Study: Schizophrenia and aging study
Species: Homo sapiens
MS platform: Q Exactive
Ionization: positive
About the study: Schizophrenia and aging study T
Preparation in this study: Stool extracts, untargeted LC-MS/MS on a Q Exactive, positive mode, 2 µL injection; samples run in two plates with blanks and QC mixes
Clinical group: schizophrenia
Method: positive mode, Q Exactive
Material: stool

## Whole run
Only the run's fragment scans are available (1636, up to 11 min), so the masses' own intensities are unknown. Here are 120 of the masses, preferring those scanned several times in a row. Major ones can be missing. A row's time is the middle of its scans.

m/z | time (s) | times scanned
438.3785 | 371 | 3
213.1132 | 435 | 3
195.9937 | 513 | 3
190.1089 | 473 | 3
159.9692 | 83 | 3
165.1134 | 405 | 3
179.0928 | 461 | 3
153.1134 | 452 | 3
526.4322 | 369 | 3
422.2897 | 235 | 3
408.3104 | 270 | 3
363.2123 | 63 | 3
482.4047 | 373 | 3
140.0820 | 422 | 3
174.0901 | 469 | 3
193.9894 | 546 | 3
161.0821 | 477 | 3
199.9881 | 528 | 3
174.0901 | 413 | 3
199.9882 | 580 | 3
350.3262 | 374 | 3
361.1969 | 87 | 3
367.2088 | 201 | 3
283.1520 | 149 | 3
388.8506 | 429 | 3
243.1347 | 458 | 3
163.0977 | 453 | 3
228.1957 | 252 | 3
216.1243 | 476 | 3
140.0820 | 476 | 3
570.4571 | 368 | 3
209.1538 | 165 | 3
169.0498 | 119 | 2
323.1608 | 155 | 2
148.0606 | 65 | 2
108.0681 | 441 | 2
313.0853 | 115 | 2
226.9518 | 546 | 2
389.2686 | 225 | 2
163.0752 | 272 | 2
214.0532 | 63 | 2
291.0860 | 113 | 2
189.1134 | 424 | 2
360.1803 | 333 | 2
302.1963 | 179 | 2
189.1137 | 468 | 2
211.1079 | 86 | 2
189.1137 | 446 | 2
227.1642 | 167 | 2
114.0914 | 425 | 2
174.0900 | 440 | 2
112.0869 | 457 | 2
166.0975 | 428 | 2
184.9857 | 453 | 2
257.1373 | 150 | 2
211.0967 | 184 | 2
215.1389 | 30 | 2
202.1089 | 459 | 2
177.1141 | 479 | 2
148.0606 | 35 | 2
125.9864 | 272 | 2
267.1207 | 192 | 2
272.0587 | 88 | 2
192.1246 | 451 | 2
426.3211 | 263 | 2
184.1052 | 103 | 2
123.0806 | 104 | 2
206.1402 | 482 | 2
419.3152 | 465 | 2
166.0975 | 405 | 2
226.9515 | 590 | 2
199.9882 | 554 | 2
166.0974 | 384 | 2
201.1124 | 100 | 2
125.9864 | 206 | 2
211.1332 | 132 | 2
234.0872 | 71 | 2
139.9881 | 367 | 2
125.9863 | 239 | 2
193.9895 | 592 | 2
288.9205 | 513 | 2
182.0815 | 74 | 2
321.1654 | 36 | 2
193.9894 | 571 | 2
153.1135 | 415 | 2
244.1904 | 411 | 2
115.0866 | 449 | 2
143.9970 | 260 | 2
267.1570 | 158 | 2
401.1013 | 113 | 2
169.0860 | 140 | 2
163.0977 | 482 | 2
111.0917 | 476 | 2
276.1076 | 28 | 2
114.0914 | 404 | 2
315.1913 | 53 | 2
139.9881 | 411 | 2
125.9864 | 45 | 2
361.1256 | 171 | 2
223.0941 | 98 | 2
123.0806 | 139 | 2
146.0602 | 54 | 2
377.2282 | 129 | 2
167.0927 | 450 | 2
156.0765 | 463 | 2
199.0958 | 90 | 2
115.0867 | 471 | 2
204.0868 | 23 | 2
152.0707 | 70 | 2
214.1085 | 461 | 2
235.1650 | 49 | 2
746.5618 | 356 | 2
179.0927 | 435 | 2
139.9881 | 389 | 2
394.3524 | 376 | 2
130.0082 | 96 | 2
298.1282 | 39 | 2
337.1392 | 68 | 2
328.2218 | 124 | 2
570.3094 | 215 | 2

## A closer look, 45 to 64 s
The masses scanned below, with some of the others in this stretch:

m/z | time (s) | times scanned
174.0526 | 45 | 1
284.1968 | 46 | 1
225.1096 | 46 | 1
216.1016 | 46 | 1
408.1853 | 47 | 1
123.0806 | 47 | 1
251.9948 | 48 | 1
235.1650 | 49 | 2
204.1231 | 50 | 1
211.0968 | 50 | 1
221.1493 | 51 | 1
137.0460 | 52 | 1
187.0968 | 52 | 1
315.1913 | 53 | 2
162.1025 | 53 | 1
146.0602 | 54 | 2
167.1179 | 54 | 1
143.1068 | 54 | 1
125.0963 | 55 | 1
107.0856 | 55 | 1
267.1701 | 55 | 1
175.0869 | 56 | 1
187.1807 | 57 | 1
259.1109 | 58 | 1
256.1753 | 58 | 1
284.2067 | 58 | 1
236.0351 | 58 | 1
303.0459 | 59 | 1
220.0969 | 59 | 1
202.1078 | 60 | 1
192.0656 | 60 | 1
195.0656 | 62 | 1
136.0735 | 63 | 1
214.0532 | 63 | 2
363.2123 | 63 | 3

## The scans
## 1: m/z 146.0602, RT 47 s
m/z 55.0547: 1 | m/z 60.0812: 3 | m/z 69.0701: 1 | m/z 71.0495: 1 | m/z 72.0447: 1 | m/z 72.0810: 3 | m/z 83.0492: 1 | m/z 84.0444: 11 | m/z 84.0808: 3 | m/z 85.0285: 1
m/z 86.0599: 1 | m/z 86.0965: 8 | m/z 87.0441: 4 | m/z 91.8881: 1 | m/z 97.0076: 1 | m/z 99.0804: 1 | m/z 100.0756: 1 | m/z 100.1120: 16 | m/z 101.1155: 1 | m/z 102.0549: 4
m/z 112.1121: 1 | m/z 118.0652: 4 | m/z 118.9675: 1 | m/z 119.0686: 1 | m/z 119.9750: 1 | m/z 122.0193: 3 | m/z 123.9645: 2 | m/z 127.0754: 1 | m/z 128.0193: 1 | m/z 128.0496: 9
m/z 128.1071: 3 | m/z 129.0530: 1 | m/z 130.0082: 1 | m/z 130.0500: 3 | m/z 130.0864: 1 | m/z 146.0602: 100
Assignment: Ion formula C9H8NO+; adduct and structure open.

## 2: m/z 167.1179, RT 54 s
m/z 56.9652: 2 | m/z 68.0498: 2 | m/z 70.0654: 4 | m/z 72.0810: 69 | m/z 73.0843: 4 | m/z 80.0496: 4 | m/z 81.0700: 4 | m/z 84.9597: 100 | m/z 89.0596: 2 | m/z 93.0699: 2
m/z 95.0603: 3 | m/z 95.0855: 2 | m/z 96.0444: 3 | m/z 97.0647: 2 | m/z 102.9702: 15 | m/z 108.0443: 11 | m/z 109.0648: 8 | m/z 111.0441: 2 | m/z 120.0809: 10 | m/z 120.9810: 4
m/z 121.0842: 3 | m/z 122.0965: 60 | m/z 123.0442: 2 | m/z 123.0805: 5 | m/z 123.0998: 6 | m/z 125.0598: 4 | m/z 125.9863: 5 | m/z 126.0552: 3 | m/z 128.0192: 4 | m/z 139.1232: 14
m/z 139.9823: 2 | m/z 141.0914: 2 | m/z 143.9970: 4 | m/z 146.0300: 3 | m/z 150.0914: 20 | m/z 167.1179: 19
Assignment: Tentative composition C9H15N2O+. Confidence 0.82.
Candidates for C9H14N2O [M+H]+, with the chance of each: 0.15 NCCCCn1cccc1C=O (in silico); 0.85 none of these
Fragment ions: 167.1179: C9H15N2O+ precursor; 150.0914: C9H12NO+ (loss of NH3); 139.1232: C8H15N2+ (loss of CO); 123.0805: C8H11O+ (loss of CH4N2); 122.0965: C8H12N+ (loss of CH3NO); 120.0809: C8H10N+ (loss of CH5NO); 109.0648: C7H9O+ (loss of C2H6N2); 108.0443: C6H6NO+ (loss of C3H9N); 72.0810: C4H10N+ (loss of C5H5NO)

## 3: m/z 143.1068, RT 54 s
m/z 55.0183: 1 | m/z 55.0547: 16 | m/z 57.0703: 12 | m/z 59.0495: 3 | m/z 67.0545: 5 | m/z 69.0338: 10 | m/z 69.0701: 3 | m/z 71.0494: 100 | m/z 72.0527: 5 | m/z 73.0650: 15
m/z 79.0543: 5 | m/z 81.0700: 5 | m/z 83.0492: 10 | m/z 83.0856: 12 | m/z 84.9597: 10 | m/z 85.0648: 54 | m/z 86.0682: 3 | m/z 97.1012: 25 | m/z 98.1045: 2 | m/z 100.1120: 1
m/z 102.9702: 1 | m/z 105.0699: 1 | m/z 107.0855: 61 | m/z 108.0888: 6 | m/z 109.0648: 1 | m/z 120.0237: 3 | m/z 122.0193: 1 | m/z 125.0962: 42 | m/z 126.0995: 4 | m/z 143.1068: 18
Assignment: Likely formula C8H14O2 ([M+H]+, ion C8H15O2+). Confidence 0.89.
Fragment ions: 143.1068: C8H15O2+ precursor; 125.0962: C8H13O+ (loss of H2O); 107.0855: C8H11+ (loss of 2 H2O); 97.1012: C7H13+ (loss of CH2O2); 85.0648: C5H9O+ (loss of C3H6O); 83.0856: C6H11+ (loss of C2H4O2); 83.0492: C5H7O+ (loss of C3H8O); 81.0700: C6H9+ (loss of C2H6O2); 79.0543: C6H7+; 73.0650: C4H9O+ (loss of C4H6O); 71.0494: C4H7O+ (loss of C4H8O); 69.0338: C4H5O+ (loss of C4H10O); 67.0545: C5H7+ (loss of C3H8O2); 57.0703: C4H9+ (loss of C4H6O2); 55.0547: C4H7+ (loss of C4H8O2)

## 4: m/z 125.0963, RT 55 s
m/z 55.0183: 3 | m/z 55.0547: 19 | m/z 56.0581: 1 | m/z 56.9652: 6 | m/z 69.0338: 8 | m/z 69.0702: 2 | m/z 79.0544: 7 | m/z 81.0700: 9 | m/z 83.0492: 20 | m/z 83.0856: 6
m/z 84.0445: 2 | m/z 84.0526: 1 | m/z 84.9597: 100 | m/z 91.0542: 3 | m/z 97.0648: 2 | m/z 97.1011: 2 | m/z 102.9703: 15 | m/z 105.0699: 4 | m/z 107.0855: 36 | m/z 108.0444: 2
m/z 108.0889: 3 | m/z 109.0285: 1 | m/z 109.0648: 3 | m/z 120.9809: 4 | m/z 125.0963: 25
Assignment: Comes out with scan 3, and together they fit one molecule, C8H14O2, as [M+H]+ there and [M+H-H2O]+ here. The ion is then C8H13O+.

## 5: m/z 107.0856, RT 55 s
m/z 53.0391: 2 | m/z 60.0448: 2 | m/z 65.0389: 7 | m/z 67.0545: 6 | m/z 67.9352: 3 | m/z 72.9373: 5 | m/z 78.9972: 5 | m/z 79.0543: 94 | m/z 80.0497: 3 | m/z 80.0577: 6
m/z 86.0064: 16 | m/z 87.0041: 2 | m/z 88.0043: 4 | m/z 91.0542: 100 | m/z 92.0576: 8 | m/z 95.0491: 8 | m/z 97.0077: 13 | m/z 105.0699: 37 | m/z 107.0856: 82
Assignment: Ion formula C8H11+; adduct and structure open. Confidence 1.00.
Candidates for C8H12O [M+H-H2O]+, with the chance of each: 0.07 2,5-dimethylcyclohexa-2,4-dien-1-ol, CC1=CC=C(C)C(O)C1; 0.06 1,5-dimethylcyclohexa-2,4-dien-1-ol, CC1=CC=CC(C)(O)C1; 0.05 1,4-dimethylcyclohexa-2,4-dien-1-ol, CC1=CCC(C)(O)C=C1; 0.82 none of these
Fragment ions: 107.0856: C8H11+ precursor; 91.0542: C7H7+ (loss of CH4); 79.0543: C6H7+ (loss of C2H4); 67.0545: C5H7+ (loss of C3H4); 65.0389: C5H5+ (loss of C3H6)

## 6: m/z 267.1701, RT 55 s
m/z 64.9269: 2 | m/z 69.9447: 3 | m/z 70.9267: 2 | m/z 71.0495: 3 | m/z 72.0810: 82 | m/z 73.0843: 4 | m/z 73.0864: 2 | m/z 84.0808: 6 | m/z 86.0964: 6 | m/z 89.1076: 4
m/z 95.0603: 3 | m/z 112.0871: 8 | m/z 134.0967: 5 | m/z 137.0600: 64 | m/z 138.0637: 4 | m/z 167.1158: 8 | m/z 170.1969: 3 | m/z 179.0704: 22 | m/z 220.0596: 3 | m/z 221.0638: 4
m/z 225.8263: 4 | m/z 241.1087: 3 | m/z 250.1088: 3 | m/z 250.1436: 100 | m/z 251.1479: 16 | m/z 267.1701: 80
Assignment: [M+H]+ of C14H22N2O3, probably COc1cc(CCC(=O)NCCCCN)ccc1O. Confidence 0.75.
Candidates for C14H22N2O3 [M+H]+, with the chance of each: 0.75 COc1cc(CCC(=O)NCCCCN)ccc1O; 0.25 none of these
Fragment ions: 267.1701: C14H23N2O3+ precursor; 250.1436: C14H20NO3+ (loss of NH3); 179.0704: C10H11O3+ (piece *C(=O)CCc1ccc(O)c(OC)c1); 137.0600: C8H9O2+ (piece *Cc1ccc(O)c(OC)c1); 134.0967: C9H12N+; 86.0964: C5H12N+; 84.0808: C5H10N+; 72.0810: C4H10N+ (piece *CCCCN)

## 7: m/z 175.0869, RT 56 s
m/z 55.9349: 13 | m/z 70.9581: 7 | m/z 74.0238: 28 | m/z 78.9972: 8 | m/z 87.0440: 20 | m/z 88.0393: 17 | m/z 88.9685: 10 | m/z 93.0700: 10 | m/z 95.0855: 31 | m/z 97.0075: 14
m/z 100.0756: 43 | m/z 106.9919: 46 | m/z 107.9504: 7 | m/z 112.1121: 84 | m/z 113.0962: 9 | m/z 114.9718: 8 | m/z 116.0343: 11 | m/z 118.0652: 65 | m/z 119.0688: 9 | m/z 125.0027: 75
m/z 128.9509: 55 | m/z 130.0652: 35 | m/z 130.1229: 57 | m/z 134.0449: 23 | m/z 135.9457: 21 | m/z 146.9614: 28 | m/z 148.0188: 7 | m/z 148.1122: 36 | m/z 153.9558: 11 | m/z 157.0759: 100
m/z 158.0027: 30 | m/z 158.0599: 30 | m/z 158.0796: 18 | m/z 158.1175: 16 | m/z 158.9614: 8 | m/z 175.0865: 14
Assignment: Likely formula C10H10N2O ([M+H]+, ion C10H11N2O+). Some main peaks are unassigned, so the spectrum may be mixed.

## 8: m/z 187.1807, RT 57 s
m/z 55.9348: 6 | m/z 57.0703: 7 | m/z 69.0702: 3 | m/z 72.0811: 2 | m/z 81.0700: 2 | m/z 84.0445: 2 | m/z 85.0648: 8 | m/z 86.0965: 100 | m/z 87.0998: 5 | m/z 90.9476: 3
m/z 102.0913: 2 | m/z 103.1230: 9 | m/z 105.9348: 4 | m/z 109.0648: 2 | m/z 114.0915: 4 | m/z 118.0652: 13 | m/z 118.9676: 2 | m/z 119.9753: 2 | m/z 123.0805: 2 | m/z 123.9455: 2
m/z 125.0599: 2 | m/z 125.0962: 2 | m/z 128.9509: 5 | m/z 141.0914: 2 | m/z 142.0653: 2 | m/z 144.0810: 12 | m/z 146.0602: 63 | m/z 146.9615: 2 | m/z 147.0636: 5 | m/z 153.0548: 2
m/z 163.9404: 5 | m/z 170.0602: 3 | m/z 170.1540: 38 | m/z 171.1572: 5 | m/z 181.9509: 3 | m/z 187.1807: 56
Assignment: Likely formula C10H22N2O ([M+H]+, ion C10H23N2O+). Confidence 0.98. Likely class: Carboximidic acids and derivatives.
Fragment ions: 187.1807: C10H23N2O+ precursor; 170.1540: C10H20NO+ (loss of NH3); 103.1230: C5H15N2+ (loss of C5H8O); 86.0965: C5H12N+; 85.0648: C5H9O+; 57.0703: C4H9+

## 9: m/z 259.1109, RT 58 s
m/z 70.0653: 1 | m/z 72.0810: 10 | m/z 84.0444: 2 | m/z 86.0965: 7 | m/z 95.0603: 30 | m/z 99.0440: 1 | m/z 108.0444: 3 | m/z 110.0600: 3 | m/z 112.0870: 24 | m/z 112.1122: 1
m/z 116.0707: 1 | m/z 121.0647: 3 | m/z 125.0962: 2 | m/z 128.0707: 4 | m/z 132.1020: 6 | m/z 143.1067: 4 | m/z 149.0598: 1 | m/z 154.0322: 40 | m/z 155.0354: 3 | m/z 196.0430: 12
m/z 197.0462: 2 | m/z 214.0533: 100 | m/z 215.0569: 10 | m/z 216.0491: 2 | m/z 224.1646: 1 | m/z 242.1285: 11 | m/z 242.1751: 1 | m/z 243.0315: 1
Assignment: Ion formula C11H19N2O3S+; adduct and structure open. Confidence 0.98.
Fragment ions: 214.0533: C9H12NO3S+ (loss of C2H7N); 196.0430: C9H10NO2S+; 154.0322: C7H8NOS+; 132.1020: C6H14NO2+; 128.0707: C6H10NO2+; 95.0603: C5H7N2+; 86.0965: C5H12N+; 72.0810: C4H10N+

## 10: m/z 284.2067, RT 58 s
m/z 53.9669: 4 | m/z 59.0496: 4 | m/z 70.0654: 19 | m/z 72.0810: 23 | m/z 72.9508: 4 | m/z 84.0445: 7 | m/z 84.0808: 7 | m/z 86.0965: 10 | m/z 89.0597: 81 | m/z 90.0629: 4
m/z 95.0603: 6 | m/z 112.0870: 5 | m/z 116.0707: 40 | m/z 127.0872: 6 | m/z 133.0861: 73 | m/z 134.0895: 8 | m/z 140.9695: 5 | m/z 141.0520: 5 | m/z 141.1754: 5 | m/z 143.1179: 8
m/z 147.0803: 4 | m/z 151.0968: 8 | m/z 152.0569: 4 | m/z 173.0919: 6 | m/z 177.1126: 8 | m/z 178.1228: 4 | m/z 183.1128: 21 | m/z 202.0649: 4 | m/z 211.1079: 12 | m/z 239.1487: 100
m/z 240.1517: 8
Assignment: Ion formula C12H30NO6+; adduct and structure open. Confidence 0.98. Likely class: Organooxygen compounds.
Fragment ions: 239.1487: C10H23O6+ (loss of C2H7N); 151.0968: C6H15O4+; 147.0803: C10H11O+; 133.0861: C6H13O3+; 89.0597: C4H9O2+; 59.0496: C3H7O+

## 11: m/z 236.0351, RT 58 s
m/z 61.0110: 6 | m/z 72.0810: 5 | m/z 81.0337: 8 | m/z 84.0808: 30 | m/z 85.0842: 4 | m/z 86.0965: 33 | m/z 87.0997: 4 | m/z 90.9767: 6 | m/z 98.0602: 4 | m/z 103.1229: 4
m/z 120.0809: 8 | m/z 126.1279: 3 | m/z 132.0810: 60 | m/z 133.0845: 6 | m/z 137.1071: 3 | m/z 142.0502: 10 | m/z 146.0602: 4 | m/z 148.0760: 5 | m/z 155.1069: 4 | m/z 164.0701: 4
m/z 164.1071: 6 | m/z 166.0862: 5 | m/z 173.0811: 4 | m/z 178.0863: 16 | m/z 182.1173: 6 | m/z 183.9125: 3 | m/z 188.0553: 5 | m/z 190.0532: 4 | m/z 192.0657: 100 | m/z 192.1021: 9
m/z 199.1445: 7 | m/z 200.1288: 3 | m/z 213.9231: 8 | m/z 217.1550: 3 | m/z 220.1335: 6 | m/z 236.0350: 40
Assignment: Tentative composition C9H11NNaO3S+. This ion alone may not settle the call. Some main peaks are unassigned, so the spectrum may be mixed.

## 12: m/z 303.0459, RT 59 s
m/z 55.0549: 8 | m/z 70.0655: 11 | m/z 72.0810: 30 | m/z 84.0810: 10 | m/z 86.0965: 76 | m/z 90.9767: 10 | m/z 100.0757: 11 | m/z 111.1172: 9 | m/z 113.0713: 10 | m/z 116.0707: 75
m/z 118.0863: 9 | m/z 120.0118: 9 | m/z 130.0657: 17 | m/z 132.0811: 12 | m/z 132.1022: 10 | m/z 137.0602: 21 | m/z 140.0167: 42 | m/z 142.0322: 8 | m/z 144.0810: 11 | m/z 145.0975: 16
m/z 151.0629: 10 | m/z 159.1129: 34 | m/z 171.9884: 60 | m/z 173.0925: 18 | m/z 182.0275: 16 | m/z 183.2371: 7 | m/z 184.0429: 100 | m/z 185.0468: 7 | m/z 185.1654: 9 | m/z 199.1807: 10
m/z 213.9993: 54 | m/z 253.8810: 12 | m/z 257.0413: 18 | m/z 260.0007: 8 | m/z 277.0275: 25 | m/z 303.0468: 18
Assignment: Precursor loses CH2O2 to 257.0413. Fragments with one fitting formula: 130.0657 C9H8N+, 113.0713 C5H9N2O+, 100.0757 C5H10NO+, 86.0965 C5H12N+, 84.0810 C5H10N+, 72.0810 C4H10N+, 70.0655 C4H8N+, 55.0549 C4H7+. Often a marker: 130.0657 (indole methylene), 86.0965 (leucine or isoleucine immonium); isomers are possible. Formula candidates: C11H15N2O4S2+ 0.50.

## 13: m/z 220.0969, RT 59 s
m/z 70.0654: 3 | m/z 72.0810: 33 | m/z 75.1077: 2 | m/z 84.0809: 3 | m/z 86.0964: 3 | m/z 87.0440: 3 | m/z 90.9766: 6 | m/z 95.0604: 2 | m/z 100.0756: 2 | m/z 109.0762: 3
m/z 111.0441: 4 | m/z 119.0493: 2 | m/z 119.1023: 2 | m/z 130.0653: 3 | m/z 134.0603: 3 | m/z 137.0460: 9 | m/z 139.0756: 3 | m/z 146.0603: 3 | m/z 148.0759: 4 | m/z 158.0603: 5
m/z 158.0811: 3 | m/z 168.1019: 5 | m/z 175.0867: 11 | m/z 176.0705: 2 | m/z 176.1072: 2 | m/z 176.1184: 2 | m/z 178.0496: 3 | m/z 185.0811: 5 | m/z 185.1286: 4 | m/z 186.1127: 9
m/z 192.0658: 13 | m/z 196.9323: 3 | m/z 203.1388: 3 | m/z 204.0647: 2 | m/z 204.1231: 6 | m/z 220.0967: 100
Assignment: Ion formula C12H14NO3+; adduct and structure open. Confidence 0.95.
Fragment ions: 220.0967: C12H14NO3+ precursor; 204.0647: C11H10NO3+ (loss of CH4); 192.0658: C10H10NO3+ (loss of C2H4); 178.0496: C9H8NO3+ (loss of C3H6); 176.1072: C11H14NO+ (loss of CO2); 176.0705: C10H10NO2+ (loss of C2H4O); 158.0603: C10H8NO+ (loss of C2H6O2); 148.0759: C9H10NO+ (loss of C3H4O2); 146.0603: C9H8NO+ (loss of C3H6O2); 139.0756: C8H11O2+ (loss of C4H3NO); 134.0603: C8H8NO+ (loss of C4H6O2); 130.0653: C9H8N+ (loss of C3H6O3); 119.0493: C8H7O+; 111.0441: C6H7O2+; 100.0756: C5H10NO+; 87.0440: C4H7O2+; 84.0809: C5H10N+; 72.0810: C4H10N+; 70.0654: C4H8N+

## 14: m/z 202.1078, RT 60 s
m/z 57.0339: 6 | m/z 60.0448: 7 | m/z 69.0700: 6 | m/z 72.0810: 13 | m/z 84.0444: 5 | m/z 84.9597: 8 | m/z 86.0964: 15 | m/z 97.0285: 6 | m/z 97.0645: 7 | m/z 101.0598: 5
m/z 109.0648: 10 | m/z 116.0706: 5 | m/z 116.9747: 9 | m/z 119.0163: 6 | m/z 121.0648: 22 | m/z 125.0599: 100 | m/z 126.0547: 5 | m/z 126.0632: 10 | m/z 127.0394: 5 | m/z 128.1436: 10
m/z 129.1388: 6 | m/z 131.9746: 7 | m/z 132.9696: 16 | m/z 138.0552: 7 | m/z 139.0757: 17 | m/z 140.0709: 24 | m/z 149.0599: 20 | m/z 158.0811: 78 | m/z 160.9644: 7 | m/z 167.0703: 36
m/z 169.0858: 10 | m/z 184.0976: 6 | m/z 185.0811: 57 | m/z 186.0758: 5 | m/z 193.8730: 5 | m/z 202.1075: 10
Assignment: Ion formula C9H16NO4+; adduct and structure open. Confidence 0.99.
Fragment ions: 202.1075: C9H16NO4+ precursor; 186.0758: C8H12NO4+ (loss of CH4); 185.0811: C9H13O4+ (loss of NH3); 184.0976: C9H14NO3+ (loss of H2O); 167.0703: C9H11O3+ (loss of H2O + NH3); 158.0811: C7H12NO3+ (loss of C2H4O); 149.0599: C9H9O2+ (loss of 2 H2O + NH3); 139.0757: C8H11O2+ (loss of CH5NO2); 127.0394: C6H7O3+ (loss of C3H9NO); 125.0599: C7H9O2+ (loss of C2H7NO2); 121.0648: C8H9O+; 109.0648: C7H9O+ (loss of C2H7NO3); 101.0598: C5H9O2+; 97.0645: C6H9O+; 97.0285: C5H5O2+; 69.0700: C5H9+; 57.0339: C3H5O+

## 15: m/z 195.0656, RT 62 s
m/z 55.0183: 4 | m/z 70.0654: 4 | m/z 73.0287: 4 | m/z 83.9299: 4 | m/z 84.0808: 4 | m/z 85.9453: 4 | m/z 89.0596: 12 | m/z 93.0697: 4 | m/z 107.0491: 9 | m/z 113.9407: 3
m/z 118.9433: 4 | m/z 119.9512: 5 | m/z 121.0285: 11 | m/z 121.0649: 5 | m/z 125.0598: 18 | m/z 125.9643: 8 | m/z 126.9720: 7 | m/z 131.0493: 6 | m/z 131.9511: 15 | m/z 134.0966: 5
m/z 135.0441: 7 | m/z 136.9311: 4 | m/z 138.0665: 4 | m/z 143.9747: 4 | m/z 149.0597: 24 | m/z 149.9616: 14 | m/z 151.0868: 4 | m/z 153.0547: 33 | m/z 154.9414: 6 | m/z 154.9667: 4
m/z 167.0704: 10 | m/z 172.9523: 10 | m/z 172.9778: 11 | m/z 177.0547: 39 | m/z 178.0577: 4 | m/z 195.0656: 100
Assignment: Likely formula C10H10O4 ([M+H]+, ion C10H11O4+). Confidence 0.93.
Fragment ions: 195.0656: C10H11O4+ precursor; 177.0547: C10H9O3+ (loss of H2O); 167.0704: C9H11O3+ (loss of CO); 153.0547: C8H9O3+ (loss of C2H2O); 149.0597: C9H9O2+ (loss of CH2O2); 135.0441: C8H7O2+ (loss of C2H4O2); 131.0493: C9H7O+ (loss of CH2O2 + H2O); 125.0598: C7H9O2+ (loss of C3H2O2); 121.0649: C8H9O+ (loss of C2H2O3); 121.0285: C7H5O2+ (loss of C3H6O2); 107.0491: C7H7O+ (loss of C3H4O3); 93.0697: C7H9+; 73.0287: C3H5O2+; 55.0183: C3H3O+

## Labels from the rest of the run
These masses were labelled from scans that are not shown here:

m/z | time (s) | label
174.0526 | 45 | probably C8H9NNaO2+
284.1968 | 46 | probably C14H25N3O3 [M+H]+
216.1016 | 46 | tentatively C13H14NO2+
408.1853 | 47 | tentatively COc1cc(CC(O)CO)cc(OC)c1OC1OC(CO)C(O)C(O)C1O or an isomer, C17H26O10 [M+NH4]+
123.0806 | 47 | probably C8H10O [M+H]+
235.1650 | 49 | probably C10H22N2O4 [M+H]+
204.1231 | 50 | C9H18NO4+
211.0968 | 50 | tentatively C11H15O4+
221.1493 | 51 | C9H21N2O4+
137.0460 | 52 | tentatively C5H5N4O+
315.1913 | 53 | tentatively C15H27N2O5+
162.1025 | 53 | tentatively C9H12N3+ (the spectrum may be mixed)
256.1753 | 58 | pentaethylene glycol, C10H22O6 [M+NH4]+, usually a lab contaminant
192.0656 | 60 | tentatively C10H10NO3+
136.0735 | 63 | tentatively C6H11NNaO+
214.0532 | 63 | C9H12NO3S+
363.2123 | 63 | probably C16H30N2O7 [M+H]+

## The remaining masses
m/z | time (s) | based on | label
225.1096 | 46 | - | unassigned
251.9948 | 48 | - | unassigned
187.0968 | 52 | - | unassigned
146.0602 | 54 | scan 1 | probably C9H8NO+
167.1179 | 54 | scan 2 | tentatively C9H15N2O+
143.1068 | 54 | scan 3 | probably C8H14O2 [M+H]+
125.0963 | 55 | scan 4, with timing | probably [M+H-H2O]+ of the molecule that gives 143.1068 (C8H14O2)
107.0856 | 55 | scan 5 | C8H11+
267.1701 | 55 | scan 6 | likely COc1cc(CCC(=O)NCCCCN)ccc1O, C14H22N2O3 [M+H]+
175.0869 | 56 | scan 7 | probably C10H10N2O [M+H]+ (the spectrum may be mixed)
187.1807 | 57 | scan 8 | probably C10H22N2O [M+H]+
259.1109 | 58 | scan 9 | C11H19N2O3S+
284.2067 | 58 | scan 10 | C12H30NO6+
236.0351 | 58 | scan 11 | tentatively C9H11NNaO3S+ (the spectrum may be mixed)
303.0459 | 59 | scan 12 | unassigned
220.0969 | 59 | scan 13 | C12H14NO3+
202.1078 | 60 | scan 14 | C9H16NO4+
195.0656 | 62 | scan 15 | probably C10H10O4 [M+H]+

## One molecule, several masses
- At 54 s, 2 masses probably come from one molecule, C8H14O2: 143.1068 [M+H]+ and 125.0963 [M+H-H2O]+.